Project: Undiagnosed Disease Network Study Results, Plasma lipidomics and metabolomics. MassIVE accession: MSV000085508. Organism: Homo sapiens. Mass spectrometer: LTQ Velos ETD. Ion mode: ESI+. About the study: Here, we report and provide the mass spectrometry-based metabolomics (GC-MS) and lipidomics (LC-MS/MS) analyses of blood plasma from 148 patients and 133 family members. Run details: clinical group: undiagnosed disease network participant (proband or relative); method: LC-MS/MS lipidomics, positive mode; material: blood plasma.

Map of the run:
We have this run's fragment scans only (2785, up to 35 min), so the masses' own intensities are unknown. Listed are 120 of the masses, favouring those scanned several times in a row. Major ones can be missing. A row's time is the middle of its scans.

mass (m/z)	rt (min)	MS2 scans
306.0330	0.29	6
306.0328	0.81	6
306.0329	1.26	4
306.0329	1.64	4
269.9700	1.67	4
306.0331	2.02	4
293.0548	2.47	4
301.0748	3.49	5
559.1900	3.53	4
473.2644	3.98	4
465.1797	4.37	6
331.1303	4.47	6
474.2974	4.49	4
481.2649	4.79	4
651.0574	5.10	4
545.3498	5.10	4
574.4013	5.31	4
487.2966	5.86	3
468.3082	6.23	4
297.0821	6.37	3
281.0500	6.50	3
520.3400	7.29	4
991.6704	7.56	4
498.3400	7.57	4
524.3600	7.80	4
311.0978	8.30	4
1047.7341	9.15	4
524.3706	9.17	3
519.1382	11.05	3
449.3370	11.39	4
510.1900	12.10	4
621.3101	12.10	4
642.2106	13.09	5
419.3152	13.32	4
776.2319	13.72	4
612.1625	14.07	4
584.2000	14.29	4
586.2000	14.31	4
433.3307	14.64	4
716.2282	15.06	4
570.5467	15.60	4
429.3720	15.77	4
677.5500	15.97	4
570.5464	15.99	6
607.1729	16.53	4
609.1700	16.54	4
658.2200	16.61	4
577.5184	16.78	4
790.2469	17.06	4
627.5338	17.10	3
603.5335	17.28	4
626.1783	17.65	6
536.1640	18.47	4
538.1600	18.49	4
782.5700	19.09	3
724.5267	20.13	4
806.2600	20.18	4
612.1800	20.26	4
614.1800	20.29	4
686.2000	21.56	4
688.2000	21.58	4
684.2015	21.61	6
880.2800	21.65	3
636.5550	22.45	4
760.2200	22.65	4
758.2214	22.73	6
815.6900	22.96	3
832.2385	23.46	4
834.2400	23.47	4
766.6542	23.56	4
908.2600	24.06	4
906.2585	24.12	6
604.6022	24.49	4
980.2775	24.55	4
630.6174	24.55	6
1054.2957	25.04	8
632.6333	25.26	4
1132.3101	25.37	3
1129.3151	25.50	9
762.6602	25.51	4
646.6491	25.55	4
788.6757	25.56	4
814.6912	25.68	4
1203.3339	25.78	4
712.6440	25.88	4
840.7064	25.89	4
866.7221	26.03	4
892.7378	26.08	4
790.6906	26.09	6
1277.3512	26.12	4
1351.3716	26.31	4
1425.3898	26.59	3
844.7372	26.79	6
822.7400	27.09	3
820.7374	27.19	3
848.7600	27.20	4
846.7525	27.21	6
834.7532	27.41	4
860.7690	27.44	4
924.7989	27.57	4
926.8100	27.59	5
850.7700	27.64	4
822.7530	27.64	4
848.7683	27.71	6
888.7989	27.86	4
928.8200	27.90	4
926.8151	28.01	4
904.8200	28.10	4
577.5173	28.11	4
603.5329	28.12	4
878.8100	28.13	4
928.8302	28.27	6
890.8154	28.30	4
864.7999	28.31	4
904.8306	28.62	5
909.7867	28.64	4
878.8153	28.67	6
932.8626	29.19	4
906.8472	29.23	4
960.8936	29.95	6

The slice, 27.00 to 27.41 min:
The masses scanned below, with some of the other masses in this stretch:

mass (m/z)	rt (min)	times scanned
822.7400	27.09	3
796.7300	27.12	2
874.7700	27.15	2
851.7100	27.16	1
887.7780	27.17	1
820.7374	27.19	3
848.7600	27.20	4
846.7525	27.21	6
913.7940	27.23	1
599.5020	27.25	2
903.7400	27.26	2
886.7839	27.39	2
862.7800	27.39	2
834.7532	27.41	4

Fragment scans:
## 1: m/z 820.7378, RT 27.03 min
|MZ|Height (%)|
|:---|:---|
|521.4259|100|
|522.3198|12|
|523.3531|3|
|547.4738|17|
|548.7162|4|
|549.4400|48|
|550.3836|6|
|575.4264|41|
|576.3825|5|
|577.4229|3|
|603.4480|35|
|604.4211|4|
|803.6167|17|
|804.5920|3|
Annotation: Ion formula C51H98NO6+; adduct and structure open. Some main peaks are unassigned, so the spectrum may be mixed.

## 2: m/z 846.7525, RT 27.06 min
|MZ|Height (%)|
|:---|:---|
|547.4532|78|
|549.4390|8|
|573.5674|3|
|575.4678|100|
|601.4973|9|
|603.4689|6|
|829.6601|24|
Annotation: Ion formula probably C53H100NO6+. A better scan would help confirm this. Some main peaks are unassigned, so the spectrum may be mixed.

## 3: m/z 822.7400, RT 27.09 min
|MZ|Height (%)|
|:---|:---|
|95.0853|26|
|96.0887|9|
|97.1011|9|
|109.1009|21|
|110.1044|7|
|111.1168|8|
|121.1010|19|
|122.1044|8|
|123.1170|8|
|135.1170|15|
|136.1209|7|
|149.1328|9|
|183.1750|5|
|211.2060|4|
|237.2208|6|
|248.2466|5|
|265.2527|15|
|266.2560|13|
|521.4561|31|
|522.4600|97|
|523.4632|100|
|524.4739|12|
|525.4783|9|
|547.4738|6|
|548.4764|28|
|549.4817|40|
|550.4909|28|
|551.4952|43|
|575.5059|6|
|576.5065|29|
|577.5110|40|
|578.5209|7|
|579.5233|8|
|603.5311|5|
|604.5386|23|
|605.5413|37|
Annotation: Ion formula probably C51H98NO6+. What was isolated is the M+2 isotope of that ion.

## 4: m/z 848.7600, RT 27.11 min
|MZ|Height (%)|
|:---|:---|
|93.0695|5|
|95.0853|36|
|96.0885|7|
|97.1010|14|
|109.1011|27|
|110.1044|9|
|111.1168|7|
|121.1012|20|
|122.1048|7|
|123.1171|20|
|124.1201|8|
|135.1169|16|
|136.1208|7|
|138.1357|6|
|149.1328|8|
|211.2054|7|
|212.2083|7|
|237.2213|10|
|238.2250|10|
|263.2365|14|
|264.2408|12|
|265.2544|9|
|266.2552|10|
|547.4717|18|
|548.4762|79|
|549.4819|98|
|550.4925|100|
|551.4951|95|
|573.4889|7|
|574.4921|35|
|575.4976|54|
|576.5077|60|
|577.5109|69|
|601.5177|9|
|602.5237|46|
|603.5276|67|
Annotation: Ion formula probably C53H100NO6+. What was isolated is the M+2 isotope of that ion.

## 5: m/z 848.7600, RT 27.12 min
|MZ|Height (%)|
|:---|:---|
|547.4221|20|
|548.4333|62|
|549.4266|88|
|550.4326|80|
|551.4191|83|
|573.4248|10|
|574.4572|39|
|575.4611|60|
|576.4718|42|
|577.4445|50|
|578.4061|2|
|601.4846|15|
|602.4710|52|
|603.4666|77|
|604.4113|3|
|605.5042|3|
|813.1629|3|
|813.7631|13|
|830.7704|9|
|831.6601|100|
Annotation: Ion formula probably C53H100NO6+. What was isolated is the M+2 isotope of that ion.

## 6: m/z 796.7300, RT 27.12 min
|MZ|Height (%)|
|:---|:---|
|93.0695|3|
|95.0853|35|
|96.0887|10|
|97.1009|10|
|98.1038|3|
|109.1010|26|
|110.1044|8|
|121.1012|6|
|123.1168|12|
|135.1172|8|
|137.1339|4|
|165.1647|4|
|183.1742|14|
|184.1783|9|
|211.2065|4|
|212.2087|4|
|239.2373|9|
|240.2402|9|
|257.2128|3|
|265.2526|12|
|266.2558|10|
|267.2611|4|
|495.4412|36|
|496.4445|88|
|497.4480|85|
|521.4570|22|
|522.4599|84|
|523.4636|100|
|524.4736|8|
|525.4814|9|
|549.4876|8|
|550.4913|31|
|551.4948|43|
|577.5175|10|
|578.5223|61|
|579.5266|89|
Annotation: Ion formula probably C49H96NO6+. What was isolated is the M+2 isotope of that ion.

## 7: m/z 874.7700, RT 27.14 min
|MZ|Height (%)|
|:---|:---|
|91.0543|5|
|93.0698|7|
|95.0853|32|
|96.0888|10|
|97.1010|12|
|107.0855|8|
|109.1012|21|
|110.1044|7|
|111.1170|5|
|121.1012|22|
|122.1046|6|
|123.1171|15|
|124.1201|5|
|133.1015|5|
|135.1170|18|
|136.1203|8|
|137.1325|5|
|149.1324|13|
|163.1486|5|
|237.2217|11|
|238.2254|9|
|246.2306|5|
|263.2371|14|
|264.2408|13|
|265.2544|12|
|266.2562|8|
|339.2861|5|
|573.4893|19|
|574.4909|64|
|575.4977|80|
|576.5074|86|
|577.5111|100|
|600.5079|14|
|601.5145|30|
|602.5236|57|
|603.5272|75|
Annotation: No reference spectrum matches. No formula scored well. Low-mass fragments fit 163.1486 C12H19+, 149.1324 C11H17+, 135.1170 C10H15+, 123.1171 C9H15+, 121.1012 C9H13+, 111.1170 C8H15+, 109.1012 C8H13+, 107.0855 C8H11+, 97.1010 C7H13+, 95.0853 C7H11+, 93.0698 C7H9+.

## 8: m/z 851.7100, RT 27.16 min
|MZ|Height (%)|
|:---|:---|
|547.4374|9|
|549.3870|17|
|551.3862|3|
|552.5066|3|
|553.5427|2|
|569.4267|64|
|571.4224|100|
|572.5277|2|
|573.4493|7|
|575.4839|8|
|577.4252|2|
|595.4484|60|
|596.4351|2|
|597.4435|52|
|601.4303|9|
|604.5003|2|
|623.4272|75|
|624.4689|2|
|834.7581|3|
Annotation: Ion formula C53H96NaO6+; adduct and structure open. A better scan would help confirm this. Some main peaks are unassigned, so the spectrum may be mixed.

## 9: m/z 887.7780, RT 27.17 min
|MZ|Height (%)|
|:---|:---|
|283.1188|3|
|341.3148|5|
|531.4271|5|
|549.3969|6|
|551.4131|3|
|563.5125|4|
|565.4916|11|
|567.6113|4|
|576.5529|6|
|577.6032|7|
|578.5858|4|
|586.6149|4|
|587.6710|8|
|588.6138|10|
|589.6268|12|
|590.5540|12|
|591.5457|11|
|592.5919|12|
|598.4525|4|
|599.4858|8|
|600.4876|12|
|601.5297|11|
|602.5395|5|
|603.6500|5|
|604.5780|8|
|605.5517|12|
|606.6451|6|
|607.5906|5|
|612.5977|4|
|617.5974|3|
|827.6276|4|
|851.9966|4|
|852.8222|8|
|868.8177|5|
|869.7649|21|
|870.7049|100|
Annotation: Ion formula probably C55H103N2O6+. Another ion of the same compound would help confirm this.

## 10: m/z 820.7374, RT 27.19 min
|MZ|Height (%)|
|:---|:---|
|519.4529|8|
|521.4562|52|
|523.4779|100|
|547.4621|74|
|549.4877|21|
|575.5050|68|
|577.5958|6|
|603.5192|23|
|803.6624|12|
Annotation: Ion formula probably C51H98NO6+. A better scan would help confirm this. Confidence 0.80.
Fragment ions:
- 521.4562 = C33H61O4+
- 547.4621 = C34H61NO4+•
- 549.4877 = C35H65O4+
- 575.5050 = C37H67O4+

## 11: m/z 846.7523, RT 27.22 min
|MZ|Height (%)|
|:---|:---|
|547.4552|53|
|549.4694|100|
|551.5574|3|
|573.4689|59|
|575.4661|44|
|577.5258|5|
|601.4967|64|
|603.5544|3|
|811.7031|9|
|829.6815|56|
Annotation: Ion formula probably C53H100NO6+. Some main peaks are unassigned, so the spectrum may be mixed.

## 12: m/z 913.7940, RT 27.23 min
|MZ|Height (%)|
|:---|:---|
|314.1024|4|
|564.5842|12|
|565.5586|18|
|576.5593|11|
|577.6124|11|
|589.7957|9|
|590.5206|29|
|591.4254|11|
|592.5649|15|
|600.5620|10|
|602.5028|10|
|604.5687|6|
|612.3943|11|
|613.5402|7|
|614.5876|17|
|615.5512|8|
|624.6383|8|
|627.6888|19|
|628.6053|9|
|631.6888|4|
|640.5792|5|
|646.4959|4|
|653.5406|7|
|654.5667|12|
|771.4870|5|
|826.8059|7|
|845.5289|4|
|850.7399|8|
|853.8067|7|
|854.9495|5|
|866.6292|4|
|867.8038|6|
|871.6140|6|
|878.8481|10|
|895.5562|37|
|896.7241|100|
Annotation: Ion formula probably C57H105N2O6+. Another ion of the same compound would help confirm this.

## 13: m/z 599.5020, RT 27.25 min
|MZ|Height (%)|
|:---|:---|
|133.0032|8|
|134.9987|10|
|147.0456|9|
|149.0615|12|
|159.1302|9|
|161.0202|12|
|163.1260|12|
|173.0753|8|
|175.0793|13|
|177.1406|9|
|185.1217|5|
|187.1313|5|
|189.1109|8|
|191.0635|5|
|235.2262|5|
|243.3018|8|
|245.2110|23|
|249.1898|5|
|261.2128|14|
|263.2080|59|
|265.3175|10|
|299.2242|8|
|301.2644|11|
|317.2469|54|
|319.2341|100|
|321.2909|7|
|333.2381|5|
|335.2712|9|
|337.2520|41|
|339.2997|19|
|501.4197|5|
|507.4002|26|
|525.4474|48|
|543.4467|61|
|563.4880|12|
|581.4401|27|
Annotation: Ion formula probably C39H67O4+. Some main peaks are unassigned, so the spectrum may be mixed.

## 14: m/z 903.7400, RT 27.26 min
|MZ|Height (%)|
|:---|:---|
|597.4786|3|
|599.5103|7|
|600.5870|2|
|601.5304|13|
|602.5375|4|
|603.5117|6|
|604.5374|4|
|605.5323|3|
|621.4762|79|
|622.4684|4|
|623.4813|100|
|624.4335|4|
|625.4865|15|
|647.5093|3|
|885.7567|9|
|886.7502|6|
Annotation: Ion formula C57H100NaO6+; adduct and structure open. A better scan would help confirm this. Some main peaks are unassigned, so the spectrum may be mixed.

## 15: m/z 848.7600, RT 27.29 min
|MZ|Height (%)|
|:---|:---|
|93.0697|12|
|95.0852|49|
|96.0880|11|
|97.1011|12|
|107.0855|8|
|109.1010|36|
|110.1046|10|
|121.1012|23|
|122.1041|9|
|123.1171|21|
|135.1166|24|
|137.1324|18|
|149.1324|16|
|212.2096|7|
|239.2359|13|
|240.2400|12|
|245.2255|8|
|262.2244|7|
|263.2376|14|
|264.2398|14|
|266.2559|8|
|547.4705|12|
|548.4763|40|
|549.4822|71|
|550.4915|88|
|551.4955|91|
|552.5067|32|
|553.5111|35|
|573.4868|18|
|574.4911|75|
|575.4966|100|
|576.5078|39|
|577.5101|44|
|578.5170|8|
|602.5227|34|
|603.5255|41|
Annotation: Ion formula C53H100NO6+; adduct and structure open. What was isolated is the M+2 isotope of that ion.

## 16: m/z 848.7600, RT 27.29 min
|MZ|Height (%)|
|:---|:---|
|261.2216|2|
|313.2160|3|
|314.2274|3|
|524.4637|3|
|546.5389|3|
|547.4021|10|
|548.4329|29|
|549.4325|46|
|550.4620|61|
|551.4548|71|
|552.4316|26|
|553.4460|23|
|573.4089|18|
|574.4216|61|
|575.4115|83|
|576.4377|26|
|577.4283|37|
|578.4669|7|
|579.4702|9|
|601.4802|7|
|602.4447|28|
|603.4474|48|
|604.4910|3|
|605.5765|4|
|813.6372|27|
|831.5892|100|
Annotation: Ion formula probably C53H100NO6+. What was isolated is the M+2 isotope of that ion.

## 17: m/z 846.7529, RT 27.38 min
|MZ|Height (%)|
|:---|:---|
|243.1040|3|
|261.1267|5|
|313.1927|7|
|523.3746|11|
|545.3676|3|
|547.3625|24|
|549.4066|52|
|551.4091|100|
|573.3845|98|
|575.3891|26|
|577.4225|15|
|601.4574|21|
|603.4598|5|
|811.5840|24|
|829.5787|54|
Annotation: Ion formula C53H100NO6+; adduct and structure open. A better scan would help confirm this. Some main peaks are unassigned, so the spectrum may be mixed.

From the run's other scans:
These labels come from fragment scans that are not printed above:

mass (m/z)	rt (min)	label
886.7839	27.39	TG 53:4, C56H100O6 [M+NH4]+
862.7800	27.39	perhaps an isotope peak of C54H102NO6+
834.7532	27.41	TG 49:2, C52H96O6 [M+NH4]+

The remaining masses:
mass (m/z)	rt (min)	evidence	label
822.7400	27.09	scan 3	perhaps an isotope peak of C51H98NO6+
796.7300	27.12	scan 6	perhaps an isotope peak of C49H96NO6+
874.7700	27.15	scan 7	not assigned
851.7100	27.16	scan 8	probably C53H96NaO6+ (the spectrum may be mixed)
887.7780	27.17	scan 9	tentatively C55H103N2O6+
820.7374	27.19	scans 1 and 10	probably C51H98NO6+ (the spectrum may be mixed)
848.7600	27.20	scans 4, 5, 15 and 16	perhaps an isotope peak of C53H100NO6+
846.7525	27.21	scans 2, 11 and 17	tentatively C53H100NO6+ (the spectrum may be mixed)
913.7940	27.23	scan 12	tentatively C57H105N2O6+
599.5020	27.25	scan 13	tentatively C39H67O4+ (the spectrum may be mixed)
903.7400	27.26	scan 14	probably C57H100NaO6+ (the spectrum may be mixed)